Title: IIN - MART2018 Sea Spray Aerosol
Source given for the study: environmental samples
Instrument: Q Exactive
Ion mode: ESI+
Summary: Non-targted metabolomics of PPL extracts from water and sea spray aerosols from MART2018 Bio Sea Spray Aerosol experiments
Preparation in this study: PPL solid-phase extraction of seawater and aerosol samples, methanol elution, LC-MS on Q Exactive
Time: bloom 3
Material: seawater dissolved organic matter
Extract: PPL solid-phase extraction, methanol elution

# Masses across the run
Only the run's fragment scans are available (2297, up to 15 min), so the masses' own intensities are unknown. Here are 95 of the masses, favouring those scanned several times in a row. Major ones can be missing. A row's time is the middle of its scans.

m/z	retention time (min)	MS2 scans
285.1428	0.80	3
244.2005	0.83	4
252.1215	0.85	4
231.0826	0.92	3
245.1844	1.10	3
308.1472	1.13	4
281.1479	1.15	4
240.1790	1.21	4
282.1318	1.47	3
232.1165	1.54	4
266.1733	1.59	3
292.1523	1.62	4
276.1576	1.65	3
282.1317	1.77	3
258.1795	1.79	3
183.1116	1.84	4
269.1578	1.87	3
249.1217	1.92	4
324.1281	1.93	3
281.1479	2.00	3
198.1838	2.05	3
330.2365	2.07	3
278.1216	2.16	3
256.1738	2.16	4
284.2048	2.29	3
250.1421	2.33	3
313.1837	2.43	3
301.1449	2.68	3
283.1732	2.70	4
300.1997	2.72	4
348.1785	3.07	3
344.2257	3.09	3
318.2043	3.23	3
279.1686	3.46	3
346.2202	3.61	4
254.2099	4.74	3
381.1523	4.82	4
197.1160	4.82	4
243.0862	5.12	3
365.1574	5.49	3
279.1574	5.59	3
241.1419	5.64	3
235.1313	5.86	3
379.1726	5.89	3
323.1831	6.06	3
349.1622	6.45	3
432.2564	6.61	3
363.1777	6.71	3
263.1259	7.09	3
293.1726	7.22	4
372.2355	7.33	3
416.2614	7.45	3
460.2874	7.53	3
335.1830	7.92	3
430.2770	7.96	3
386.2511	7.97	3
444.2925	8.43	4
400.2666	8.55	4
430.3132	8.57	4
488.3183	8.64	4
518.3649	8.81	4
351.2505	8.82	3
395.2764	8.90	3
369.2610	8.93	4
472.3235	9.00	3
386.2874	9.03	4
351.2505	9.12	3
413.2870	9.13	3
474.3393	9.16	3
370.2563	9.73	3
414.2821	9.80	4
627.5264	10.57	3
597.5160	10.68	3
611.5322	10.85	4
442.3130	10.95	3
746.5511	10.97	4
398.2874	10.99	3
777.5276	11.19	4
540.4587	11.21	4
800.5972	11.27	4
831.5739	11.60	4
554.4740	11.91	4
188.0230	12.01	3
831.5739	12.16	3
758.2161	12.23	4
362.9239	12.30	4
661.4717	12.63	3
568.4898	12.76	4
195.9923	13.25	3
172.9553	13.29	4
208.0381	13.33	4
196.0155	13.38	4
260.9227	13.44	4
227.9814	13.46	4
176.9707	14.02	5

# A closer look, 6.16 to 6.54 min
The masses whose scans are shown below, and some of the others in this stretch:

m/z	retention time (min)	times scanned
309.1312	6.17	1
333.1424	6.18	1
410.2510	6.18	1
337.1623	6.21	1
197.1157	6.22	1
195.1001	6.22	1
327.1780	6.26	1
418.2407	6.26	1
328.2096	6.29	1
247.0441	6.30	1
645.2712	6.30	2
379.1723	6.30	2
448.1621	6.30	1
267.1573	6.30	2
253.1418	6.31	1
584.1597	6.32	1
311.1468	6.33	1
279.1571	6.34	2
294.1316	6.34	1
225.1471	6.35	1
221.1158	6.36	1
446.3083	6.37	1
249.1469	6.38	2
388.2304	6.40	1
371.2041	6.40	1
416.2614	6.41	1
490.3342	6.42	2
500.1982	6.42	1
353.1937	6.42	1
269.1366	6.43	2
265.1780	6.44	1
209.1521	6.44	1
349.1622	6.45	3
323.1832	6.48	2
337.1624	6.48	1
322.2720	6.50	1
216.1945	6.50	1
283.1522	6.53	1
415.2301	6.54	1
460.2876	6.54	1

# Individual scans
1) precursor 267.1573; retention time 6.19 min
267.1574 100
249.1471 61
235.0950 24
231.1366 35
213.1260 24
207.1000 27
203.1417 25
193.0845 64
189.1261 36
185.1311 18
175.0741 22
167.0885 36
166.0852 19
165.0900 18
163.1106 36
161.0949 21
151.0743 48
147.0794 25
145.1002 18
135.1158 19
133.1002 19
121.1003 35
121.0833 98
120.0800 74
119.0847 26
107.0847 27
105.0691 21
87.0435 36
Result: Mass differences fit H2O to 249.1471, 2 H2O to 231.1366, CH2O2 + H2O to 203.1417, C6H10O4 to 121.1003. Fragments with one fitting formula: 165.0900 C10H13O2+, 163.1106 C11H15O+, 151.0743 C9H11O2+, 145.1002 C11H13+, 135.1158 C10H15+, 133.1002 C10H13+, 121.1003 C9H13+, 120.0800 C8H10N+, 119.0847 C9H11+, 107.0847 C8H11+, 105.0691 C8H9+, 87.0435 C4H7O2+. Often a marker: 120.0800 (phenylalanine immonium); isomers are possible.

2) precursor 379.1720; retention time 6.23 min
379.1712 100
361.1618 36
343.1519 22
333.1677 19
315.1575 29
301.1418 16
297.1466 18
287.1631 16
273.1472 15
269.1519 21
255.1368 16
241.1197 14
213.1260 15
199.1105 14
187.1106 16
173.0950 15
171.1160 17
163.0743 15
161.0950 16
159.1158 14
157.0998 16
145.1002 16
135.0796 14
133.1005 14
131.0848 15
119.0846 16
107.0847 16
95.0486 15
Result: C20H27O7+; most likely C20H26O7 as [M+H]+. No structure assigned. Confidence 0.91.
Fragment ions:
- 379.1712 precursor
- 361.1618 C20H25O6+ (loss of H2O)
- 343.1519 C20H23O5+ (loss of 2 H2O)
- 333.1677 C19H25O5+ (loss of CH2O2)
- 315.1575 C19H23O4+ (loss of CH2O2 + H2O)
- 301.1418 C18H21O4+ (loss of C2H6O3)
- 297.1466 C19H21O3+
- 287.1631 C18H23O3+ (loss of C2H4O4)
- 273.1472 C17H21O3+
- 269.1519 C18H21O2+
- 255.1368 C17H19O2+
- 213.1260 C15H17O+
- 199.1105 C14H15O+
- 187.1106 C13H15O+
- 173.0950 C12H13O+
- 171.1160 C13H15+
- 163.0743 C10H11O2+
- 161.0950 C11H13O+
- 159.1158 C12H15+
- 157.0998 C12H13+
- 145.1002 C11H13+
- 135.0796 C9H11O+
- 133.1005 C10H13+
- 131.0848 C10H11+
- 119.0846 C9H11+
- 107.0847 C8H11+
- 95.0486 C6H7O+

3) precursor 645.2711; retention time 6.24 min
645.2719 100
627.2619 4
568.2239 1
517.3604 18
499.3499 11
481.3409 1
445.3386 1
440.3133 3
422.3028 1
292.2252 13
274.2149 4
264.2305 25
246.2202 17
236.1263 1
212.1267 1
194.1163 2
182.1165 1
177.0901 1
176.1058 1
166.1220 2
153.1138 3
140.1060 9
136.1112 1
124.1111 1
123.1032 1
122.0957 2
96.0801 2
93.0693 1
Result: Mass differences fit H2O to 627.2619. Fragments with one fitting formula: 166.1220 C10H16NO+, 140.1060 C8H14NO+, 136.1112 C9H14N+, 122.0957 C8H12N+, 96.0801 C6H10N+.

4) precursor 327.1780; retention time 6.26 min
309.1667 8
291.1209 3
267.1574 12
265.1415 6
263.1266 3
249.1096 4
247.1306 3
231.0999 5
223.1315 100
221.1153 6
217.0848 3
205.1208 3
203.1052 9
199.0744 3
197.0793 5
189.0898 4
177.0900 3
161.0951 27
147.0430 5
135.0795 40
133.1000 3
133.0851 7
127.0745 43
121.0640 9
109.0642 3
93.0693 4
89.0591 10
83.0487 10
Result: Ion formula probably C17H27O6+. Confidence 0.87.
Fragment ions:
- 309.1667 C17H25O5+ (loss of H2O)
- 267.1574 C15H23O4+ (loss of C2H4O2)
- 265.1415 C15H21O4+ (loss of C2H6O2)
- 249.1096 C14H17O4+
- 231.0999 C14H15O3+
- 223.1315 C13H19O3+
- 221.1153 C13H17O3+
- 197.0793 C10H13O4+
- 161.0951 C11H13O+
- 147.0430 C9H7O2+
- 135.0795 C9H11O+
- 133.0851 C6H13O3+
- 127.0745 C7H11O2+
- 121.0640 C8H9O+
- 89.0591 C4H9O2+
- 83.0487 C5H7O+

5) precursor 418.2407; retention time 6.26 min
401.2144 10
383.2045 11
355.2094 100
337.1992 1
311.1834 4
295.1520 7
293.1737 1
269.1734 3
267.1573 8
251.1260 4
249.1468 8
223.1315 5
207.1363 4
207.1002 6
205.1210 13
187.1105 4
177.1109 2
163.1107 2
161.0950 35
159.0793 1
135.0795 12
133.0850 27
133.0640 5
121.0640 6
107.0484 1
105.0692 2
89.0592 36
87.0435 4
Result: C20H36NO8+; most likely C20H32O8 as [M+NH4]+. No structure assigned. Confidence 0.98.
Fragment ions:
- 401.2144 C20H33O8+ (loss of NH3)
- 383.2045 C20H31O7+ (loss of H2O + NH3)
- 355.2094 C19H31O6+ (loss of CH5NO2)
- 311.1834 C17H27O5+
- 267.1573 C15H23O4+
- 223.1315 C13H19O3+
- 207.1002 C12H15O3+
- 205.1210 C13H17O2+
- 161.0950 C11H13O+
- 135.0795 C9H11O+
- 133.0850 C6H13O3+
- 133.0640 C9H9O+
- 121.0640 C8H9O+
- 89.0592 C4H9O2+

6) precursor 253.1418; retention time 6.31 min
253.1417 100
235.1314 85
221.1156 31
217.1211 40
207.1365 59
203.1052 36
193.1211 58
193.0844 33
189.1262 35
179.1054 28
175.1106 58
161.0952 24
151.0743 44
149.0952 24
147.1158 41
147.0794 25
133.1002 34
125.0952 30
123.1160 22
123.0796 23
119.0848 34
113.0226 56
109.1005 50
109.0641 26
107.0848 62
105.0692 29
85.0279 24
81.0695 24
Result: Composition C14H21O4+; not identified further. Confidence 1.00.
Fragment ions:
- 253.1417 precursor
- 235.1314 C14H19O3+ (loss of H2O)
- 221.1156 C13H17O3+ (loss of CH4O)
- 217.1211 C14H17O2+ (loss of 2 H2O)
- 207.1365 C13H19O2+ (loss of CH2O2)
- 203.1052 C13H15O2+
- 193.1211 C12H17O2+ (loss of C2H4O2)
- 193.0844 C11H13O3+ (loss of C3H8O)
- 189.1262 C13H17O+ (loss of CH2O2 + H2O)
- 179.1054 C11H15O2+ (loss of C3H6O2)
- 175.1106 C12H15O+ (loss of C2H6O3)
- 161.0952 C11H13O+ (loss of C3H8O3)
- 151.0743 C9H11O2+
- 149.0952 C10H13O+
- 147.1158 C11H15+
- 147.0794 C10H11O+
- 133.1002 C10H13+
- 125.0952 C8H13O+
- 123.1160 C9H15+
- 123.0796 C8H11O+
- 119.0848 C9H11+
- 113.0226 C5H5O3+
- 109.1005 C8H13+
- 109.0641 C7H9O+
- 107.0848 C8H11+
- 105.0692 C8H9+
- 85.0279 C4H5O2+
- 81.0695 C6H9+

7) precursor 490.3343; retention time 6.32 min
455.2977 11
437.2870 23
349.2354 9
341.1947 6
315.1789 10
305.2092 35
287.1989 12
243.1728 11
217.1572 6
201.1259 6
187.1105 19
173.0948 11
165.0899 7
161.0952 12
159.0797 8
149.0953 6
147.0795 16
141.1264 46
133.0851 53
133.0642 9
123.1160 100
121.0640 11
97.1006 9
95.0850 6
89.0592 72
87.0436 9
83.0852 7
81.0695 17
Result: C25H48NO8+; most likely C25H44O8 as [M+NH4]+. No structure assigned. Confidence 0.98.
Fragment ions:
- 455.2977 C25H43O7+ (loss of H2O + NH3)
- 437.2870 C25H41O6+ (loss of 2 H2O + NH3)
- 315.1789 C16H27O6+
- 243.1728 C17H23O+
- 217.1572 C15H21O+
- 201.1259 C14H17O+
- 187.1105 C13H15O+
- 173.0948 C12H13O+
- 165.0899 C10H13O2+
- 161.0952 C11H13O+
- 159.0797 C11H11O+
- 149.0953 C10H13O+
- 147.0795 C10H11O+
- 141.1264 C9H17O+
- 133.0851 C6H13O3+
- 133.0642 C9H9O+
- 123.1160 C9H15+
- 121.0640 C8H9O+
- 97.1006 C7H13+
- 95.0850 C7H11+
- 89.0592 C4H9O2+
- 87.0436 C4H7O2+
- 83.0852 C6H11+
- 81.0695 C6H9+

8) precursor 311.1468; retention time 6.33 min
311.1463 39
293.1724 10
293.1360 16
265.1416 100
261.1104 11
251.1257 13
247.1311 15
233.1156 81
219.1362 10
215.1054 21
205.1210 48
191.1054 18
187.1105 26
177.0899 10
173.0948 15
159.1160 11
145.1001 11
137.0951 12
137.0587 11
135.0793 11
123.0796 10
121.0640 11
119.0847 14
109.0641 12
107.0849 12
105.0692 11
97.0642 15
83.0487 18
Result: Composition C16H23O6+; not identified further. Confidence 1.00.
Fragment ions:
- 311.1463 precursor
- 293.1360 C16H21O5+ (loss of H2O)
- 265.1416 C15H21O4+ (loss of CH2O2)
- 261.1104 C15H17O4+
- 251.1257 C14H19O4+ (loss of C2H4O2)
- 247.1311 C15H19O3+ (loss of CH2O2 + H2O)
- 233.1156 C14H17O3+ (loss of C2H6O3)
- 219.1362 C14H19O2+ (loss of C2H4O4)
- 215.1054 C14H15O2+
- 205.1210 C13H17O2+
- 191.1054 C12H15O2+
- 187.1105 C13H15O+
- 177.0899 C11H13O2+
- 173.0948 C12H13O+
- 159.1160 C12H15+
- 145.1001 C11H13+
- 137.0951 C9H13O+
- 137.0587 C8H9O2+
- 135.0793 C9H11O+
- 123.0796 C8H11O+
- 121.0640 C8H9O+
- 119.0847 C9H11+
- 109.0641 C7H9O+
- 107.0849 C8H11+
- 105.0692 C8H9+
- 97.0642 C6H9O+
- 83.0487 C5H7O+

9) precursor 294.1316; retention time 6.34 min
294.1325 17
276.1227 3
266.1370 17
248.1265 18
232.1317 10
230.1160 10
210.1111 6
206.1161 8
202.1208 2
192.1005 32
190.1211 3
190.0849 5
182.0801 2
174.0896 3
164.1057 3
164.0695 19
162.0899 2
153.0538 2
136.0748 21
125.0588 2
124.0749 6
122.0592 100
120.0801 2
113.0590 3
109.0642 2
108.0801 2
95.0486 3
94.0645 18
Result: Composition C15H20NO5+; not identified further. Confidence 1.00.
Fragment ions:
- 294.1325 precursor
- 266.1370 C14H20NO4+ (loss of CO)
- 248.1265 C14H18NO3+ (loss of CH2O2)
- 232.1317 C14H18NO2+ (loss of CH2O3)
- 230.1160 C14H16NO2+ (loss of CH2O2 + H2O)
- 210.1111 C11H16NO3+ (loss of C4H4O2)
- 206.1161 C12H16NO2+ (loss of C3H4O3)
- 192.1005 C11H14NO2+
- 190.0849 C11H12NO2+
- 164.0695 C9H10NO2+
- 136.0748 C8H10NO+
- 124.0749 C7H10NO+
- 122.0592 C7H8NO+
- 94.0645 C6H8N+

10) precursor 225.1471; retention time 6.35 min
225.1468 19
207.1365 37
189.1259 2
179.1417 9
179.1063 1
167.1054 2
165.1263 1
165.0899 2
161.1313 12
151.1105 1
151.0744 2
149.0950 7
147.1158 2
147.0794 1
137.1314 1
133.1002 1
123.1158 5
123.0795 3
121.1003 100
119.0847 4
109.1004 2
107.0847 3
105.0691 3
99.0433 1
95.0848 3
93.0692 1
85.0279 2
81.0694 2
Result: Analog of 2-Methyl-3-methoxy-4-phenylbutyric acid (COC(Cc1ccccc1)C(C)C(=O)O); mass difference +16.0313, +CH4. Likely C13H20O3, observed as [M+H]+. Treat the relationship as a lead only.
Fragment ions:
- 225.1468 precursor
- 207.1365 C13H19O2+ (loss of H2O)
- 189.1259 C13H17O+ (loss of 2 H2O)
- 179.1417 C12H19O+ (loss of CH2O2)
- 179.1063 C11H15O2+ (loss of C2H6O)
- 167.1054 C10H15O2+ (loss of C3H6O)
- 165.1263 C11H17O+ (loss of C2H4O2)
- 165.0899 C10H13O2+ (loss of C3H8O)
- 161.1313 C12H17+ (loss of CH2O2 + H2O)
- 149.0950 C10H13O+ (loss of C3H8O2)
- 147.1158 C11H15+ (loss of C2H6O3)
- 147.0794 C10H11O+
- 137.1314 C10H17+ (loss of C3H4O3)
- 133.1002 C10H13+ (loss of C3H8O3)
- 123.1158 C9H15+
- 123.0795 C8H11O+
- 121.1003 C9H13+
- 119.0847 C9H11+
- 109.1004 C8H13+
- 107.0847 C8H11+
- 105.0691 C8H9+
- 95.0848 C7H11+
- 93.0692 C7H9+
- 81.0694 C6H9+

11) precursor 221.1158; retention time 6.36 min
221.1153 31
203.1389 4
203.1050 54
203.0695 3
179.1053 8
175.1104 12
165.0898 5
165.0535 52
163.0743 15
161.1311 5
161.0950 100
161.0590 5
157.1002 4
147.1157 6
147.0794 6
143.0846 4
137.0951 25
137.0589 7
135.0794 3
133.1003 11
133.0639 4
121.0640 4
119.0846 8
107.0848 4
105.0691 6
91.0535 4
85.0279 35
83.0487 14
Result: Composition C13H17O3+; not identified further. Confidence 1.00.
Fragment ions:
- 221.1153 precursor
- 203.1050 C13H15O2+ (loss of H2O)
- 179.1053 C11H15O2+ (loss of C2H2O)
- 175.1104 C12H15O+ (loss of CH2O2)
- 165.0898 C10H13O2+ (loss of C3H4O)
- 165.0535 C9H9O3+ (loss of C4H8)
- 163.0743 C10H11O2+ (loss of C3H6O)
- 161.0950 C11H13O+ (loss of C2H4O2)
- 161.0590 C10H9O2+ (loss of C3H8O)
- 147.1157 C11H15+ (loss of C2H2O3)
- 147.0794 C10H11O+ (loss of C3H6O2)
- 143.0846 C11H11+ (loss of C2H6O3)
- 137.0951 C9H13O+ (loss of C4H4O2)
- 137.0589 C8H9O2+ (loss of C5H8O)
- 133.1003 C10H13+ (loss of C3H4O3)
- 121.0640 C8H9O+
- 119.0846 C9H11+
- 105.0691 C8H9+
- 85.0279 C4H5O2+
- 83.0487 C5H7O+

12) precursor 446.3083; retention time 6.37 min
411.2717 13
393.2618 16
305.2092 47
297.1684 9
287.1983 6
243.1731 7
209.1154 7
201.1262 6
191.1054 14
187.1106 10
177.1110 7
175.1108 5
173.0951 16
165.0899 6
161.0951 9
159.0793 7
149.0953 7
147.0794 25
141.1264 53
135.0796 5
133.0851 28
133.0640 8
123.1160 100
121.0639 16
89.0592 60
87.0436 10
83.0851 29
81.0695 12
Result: C23H44NO7+; most likely C23H40O7 as [M+NH4]+. No structure assigned. Confidence 0.99.
Fragment ions:
- 411.2717 C23H39O6+ (loss of H2O + NH3)
- 393.2618 C23H37O5+ (loss of 2 H2O + NH3)
- 243.1731 C17H23O+
- 209.1154 C12H17O3+
- 201.1262 C14H17O+
- 191.1054 C12H15O2+
- 187.1106 C13H15O+
- 177.1110 C8H17O4+
- 175.1108 C12H15O+
- 173.0951 C12H13O+
- 165.0899 C10H13O2+
- 161.0951 C11H13O+
- 159.0793 C11H11O+
- 149.0953 C10H13O+
- 147.0794 C10H11O+
- 141.1264 C9H17O+
- 135.0796 C9H11O+
- 133.0851 C6H13O3+
- 133.0640 C9H9O+
- 123.1160 C9H15+
- 121.0639 C8H9O+
- 89.0592 C4H9O2+
- 87.0436 C4H7O2+
- 83.0851 C6H11+
- 81.0695 C6H9+

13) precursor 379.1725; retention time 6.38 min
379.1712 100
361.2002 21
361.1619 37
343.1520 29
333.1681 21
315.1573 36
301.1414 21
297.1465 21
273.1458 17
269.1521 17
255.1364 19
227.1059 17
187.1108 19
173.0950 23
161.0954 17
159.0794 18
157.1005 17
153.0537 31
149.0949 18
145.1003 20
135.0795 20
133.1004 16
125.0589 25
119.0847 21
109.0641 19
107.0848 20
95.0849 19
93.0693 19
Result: C20H27O7+; most likely C20H26O7 as [M+H]+. No structure assigned. Confidence 0.94.
Fragment ions:
- 379.1712 precursor
- 361.1619 C20H25O6+ (loss of H2O)
- 343.1520 C20H23O5+ (loss of 2 H2O)
- 333.1681 C19H25O5+ (loss of CH2O2)
- 315.1573 C19H23O4+ (loss of CH2O2 + H2O)
- 301.1414 C18H21O4+ (loss of C2H6O3)
- 297.1465 C19H21O3+
- 273.1458 C17H21O3+
- 269.1521 C18H21O2+
- 255.1364 C17H19O2+
- 227.1059 C15H15O2+
- 187.1108 C13H15O+
- 173.0950 C12H13O+
- 161.0954 C11H13O+
- 159.0794 C11H11O+
- 157.1005 C12H13+
- 153.0537 C8H9O3+
- 149.0949 C10H13O+
- 145.1003 C11H13+
- 135.0795 C9H11O+
- 133.1004 C10H13+
- 125.0589 C7H9O2+
- 119.0847 C9H11+
- 109.0641 C7H9O+
- 107.0848 C8H11+
- 95.0849 C7H11+
- 93.0693 C7H9+

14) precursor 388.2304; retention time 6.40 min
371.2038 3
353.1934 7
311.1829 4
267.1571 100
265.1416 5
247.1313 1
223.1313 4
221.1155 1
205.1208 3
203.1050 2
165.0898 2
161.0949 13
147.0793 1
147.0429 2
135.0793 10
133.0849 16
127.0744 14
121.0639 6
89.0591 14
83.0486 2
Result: C19H34NO7+; most likely C19H30O7 as [M+NH4]+. No structure assigned. Confidence 0.88.
Fragment ions:
- 353.1934 C19H29O6+ (loss of H2O + NH3)
- 311.1829 C17H27O5+ (loss of C2H7NO2)
- 267.1571 C15H23O4+
- 223.1313 C13H19O3+
- 161.0949 C11H13O+
- 135.0793 C9H11O+
- 133.0849 C6H13O3+
- 127.0744 C7H11O2+
- 121.0639 C8H9O+
- 89.0591 C4H9O2+

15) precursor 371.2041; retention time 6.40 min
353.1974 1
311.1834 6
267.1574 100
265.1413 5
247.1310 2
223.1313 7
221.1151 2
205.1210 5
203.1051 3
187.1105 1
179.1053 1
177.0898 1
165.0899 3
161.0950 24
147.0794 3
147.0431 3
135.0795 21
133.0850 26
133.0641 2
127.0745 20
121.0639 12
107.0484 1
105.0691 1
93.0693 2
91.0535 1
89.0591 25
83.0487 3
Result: Elutes with scan 14, and the two masses fit one molecule, C19H30O7, as [M+NH4]+ there and [M+H]+ here. That would make the ion C19H31O7+.
Fragment ions:
- 311.1834 C17H27O5+ (loss of C2H4O2)
- 267.1574 C15H23O4+
- 265.1413 C15H21O4+
- 223.1313 C13H19O3+
- 205.1210 C13H17O2+
- 161.0950 C11H13O+
- 135.0795 C9H11O+
- 133.0850 C6H13O3+
- 127.0745 C7H11O2+
- 121.0639 C8H9O+
- 89.0591 C4H9O2+

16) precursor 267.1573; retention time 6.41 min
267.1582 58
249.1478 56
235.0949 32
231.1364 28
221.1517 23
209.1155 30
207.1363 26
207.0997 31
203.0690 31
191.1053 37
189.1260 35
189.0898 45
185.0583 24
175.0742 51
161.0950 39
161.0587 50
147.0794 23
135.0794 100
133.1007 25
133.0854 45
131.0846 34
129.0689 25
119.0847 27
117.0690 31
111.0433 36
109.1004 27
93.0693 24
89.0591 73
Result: Composition C15H23O4+; not identified further. Confidence 1.00.
Fragment ions:
- 267.1582 precursor
- 249.1478 C15H21O3+ (loss of H2O)
- 231.1364 C15H19O2+ (loss of 2 H2O)
- 221.1517 C14H21O2+ (loss of CH2O2)
- 209.1155 C12H17O3+ (loss of C3H6O)
- 207.1363 C13H19O2+ (loss of C2H4O2)
- 207.0997 C12H15O3+ (loss of C3H8O)
- 191.1053 C12H15O2+ (loss of C3H8O2)
- 189.1260 C13H17O+ (loss of C2H6O3)
- 189.0898 C12H13O2+
- 161.0950 C11H13O+
- 147.0794 C10H11O+
- 135.0794 C9H11O+
- 133.1007 C10H13+
- 131.0846 C10H11+
- 129.0689 C10H9+
- 119.0847 C9H11+
- 117.0690 C9H9+
- 111.0433 C6H7O2+
- 109.1004 C8H13+
- 93.0693 C7H9+

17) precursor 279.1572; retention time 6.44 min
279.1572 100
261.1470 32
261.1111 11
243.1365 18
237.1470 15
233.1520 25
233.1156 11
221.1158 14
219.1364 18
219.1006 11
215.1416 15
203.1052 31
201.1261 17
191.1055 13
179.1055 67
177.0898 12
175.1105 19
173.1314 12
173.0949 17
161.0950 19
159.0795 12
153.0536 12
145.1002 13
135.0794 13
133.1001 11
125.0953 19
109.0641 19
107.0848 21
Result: Composition C16H23O4+; not identified further. Confidence 1.00.
Fragment ions:
- 279.1572 precursor
- 261.1470 C16H21O3+ (loss of H2O)
- 243.1365 C16H19O2+ (loss of 2 H2O)
- 237.1470 C14H21O3+ (loss of C2H2O)
- 233.1520 C15H21O2+ (loss of CH2O2)
- 233.1156 C14H17O3+ (loss of C2H6O)
- 221.1158 C13H17O3+ (loss of C3H6O)
- 219.1364 C14H19O2+ (loss of C2H4O2)
- 219.1006 C13H15O3+ (loss of C3H8O)
- 215.1416 C15H19O+ (loss of CH2O2 + H2O)
- 203.1052 C13H15O2+ (loss of C3H8O2)
- 201.1261 C14H17O+ (loss of C2H6O3)
- 191.1055 C12H15O2+ (loss of C4H8O2)
- 179.1055 C11H15O2+
- 177.0898 C11H13O2+
- 175.1105 C12H15O+
- 173.1314 C13H17+
- 173.0949 C12H13O+
- 161.0950 C11H13O+
- 159.0795 C11H11O+
- 153.0536 C8H9O3+
- 145.1002 C11H13+
- 135.0794 C9H11O+
- 133.1001 C10H13+
- 125.0953 C8H13O+
- 109.0641 C7H9O+
- 107.0848 C8H11+

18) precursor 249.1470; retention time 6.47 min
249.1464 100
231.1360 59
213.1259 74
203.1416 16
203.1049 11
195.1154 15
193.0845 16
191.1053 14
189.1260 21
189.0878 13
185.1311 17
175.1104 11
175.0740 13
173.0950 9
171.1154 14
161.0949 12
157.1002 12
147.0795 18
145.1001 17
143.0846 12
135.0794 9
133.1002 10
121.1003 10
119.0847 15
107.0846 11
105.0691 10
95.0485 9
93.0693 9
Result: Composition C15H21O3+; not identified further. Confidence 1.00. Likely class: Prenol lipids.
Fragment ions:
- 249.1464 precursor
- 231.1360 C15H19O2+ (loss of H2O)
- 213.1259 C15H17O+ (loss of 2 H2O)
- 203.1416 C14H19O+ (loss of CH2O2)
- 203.1049 C13H15O2+ (loss of C2H6O)
- 195.1154 C15H15+ (loss of 3 H2O)
- 193.0845 C11H13O3+ (loss of C4H8)
- 191.1053 C12H15O2+ (loss of C3H6O)
- 189.1260 C13H17O+ (loss of C2H4O2)
- 185.1311 C14H17+ (loss of CH2O2 + H2O)
- 175.1104 C12H15O+ (loss of C3H6O2)
- 175.0740 C11H11O2+ (loss of C4H10O)
- 173.0950 C12H13O+ (loss of C3H8O2)
- 171.1154 C13H15+ (loss of C2H6O3)
- 161.0949 C11H13O+ (loss of C4H8O2)
- 157.1002 C12H13+ (loss of C3H8O3)
- 147.0795 C10H11O+
- 145.1001 C11H13+
- 143.0846 C11H11+
- 135.0794 C9H11O+
- 133.1002 C10H13+
- 121.1003 C9H13+
- 119.0847 C9H11+
- 107.0846 C8H11+
- 105.0691 C8H9+
- 95.0485 C6H7O+
- 93.0693 C7H9+

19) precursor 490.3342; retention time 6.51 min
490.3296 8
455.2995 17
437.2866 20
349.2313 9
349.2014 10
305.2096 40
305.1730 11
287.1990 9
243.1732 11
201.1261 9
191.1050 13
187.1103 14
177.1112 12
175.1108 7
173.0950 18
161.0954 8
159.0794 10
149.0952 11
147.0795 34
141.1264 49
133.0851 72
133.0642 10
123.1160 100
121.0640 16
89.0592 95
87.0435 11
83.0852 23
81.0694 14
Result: C25H48NO8+; most likely C25H44O8 as [M+NH4]+. No structure assigned. Confidence 0.97.
Fragment ions:
- 490.3296 precursor
- 437.2866 C25H41O6+ (loss of 2 H2O + NH3)
- 243.1732 C17H23O+
- 201.1261 C14H17O+
- 191.1050 C12H15O2+
- 187.1103 C13H15O+
- 177.1112 C8H17O4+
- 175.1108 C12H15O+
- 173.0950 C12H13O+
- 161.0954 C11H13O+
- 159.0794 C11H11O+
- 149.0952 C10H13O+
- 147.0795 C10H11O+
- 141.1264 C9H17O+
- 133.0851 C6H13O3+
- 133.0642 C9H9O+
- 123.1160 C9H15+
- 121.0640 C8H9O+
- 89.0592 C4H9O2+
- 87.0435 C4H7O2+
- 83.0852 C6H11+
- 81.0694 C6H9+

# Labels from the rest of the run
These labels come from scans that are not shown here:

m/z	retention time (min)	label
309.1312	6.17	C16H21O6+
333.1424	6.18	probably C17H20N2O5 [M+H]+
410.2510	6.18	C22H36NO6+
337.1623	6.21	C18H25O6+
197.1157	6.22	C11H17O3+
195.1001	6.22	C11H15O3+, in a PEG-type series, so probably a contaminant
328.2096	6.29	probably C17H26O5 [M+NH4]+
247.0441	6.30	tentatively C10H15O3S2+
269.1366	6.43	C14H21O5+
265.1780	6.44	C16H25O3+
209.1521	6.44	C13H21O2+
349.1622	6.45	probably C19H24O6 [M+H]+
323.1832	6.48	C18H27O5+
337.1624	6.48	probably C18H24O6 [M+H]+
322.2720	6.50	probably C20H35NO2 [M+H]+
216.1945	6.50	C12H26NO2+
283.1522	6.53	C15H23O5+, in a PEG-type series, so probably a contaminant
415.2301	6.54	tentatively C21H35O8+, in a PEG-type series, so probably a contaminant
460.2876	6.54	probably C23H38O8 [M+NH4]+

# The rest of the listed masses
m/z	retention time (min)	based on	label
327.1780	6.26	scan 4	tentatively C17H27O6+, in a PEG-type series, so probably a contaminant
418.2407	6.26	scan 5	probably C20H32O8 [M+NH4]+
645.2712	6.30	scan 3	not assigned
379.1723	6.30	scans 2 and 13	probably C20H26O7 [M+H]+
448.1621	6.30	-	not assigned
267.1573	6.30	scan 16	C15H23O4+, in a PEG-type series, so probably a contaminant
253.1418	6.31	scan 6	C14H21O4+
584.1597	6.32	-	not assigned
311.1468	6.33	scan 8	C16H23O6+
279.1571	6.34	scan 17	C16H23O4+
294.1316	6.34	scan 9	C15H20NO5+
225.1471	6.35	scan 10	probably C13H20O3 [M+H]+
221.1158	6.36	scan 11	C13H17O3+
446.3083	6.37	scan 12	probably C23H40O7 [M+NH4]+
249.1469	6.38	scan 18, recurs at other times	C15H21O3+ (perhaps background, or a peak's tail)
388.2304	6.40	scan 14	probably C19H30O7 [M+NH4]+
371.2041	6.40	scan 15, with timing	probably [M+H]+ of the molecule that gives 388.2304 (C19H30O7)
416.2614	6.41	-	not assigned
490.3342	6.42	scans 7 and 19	probably C25H44O8 [M+NH4]+
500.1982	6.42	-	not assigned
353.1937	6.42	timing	probably [M+H-H2O]+ of the molecule that gives 388.2304 (C19H30O7)

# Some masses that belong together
- At 6.40 min, 3 masses probably come from one molecule, C19H30O7: 388.2304 [M+NH4]+, 371.2041 [M+H]+ and 353.1937 [M+H-H2O]+.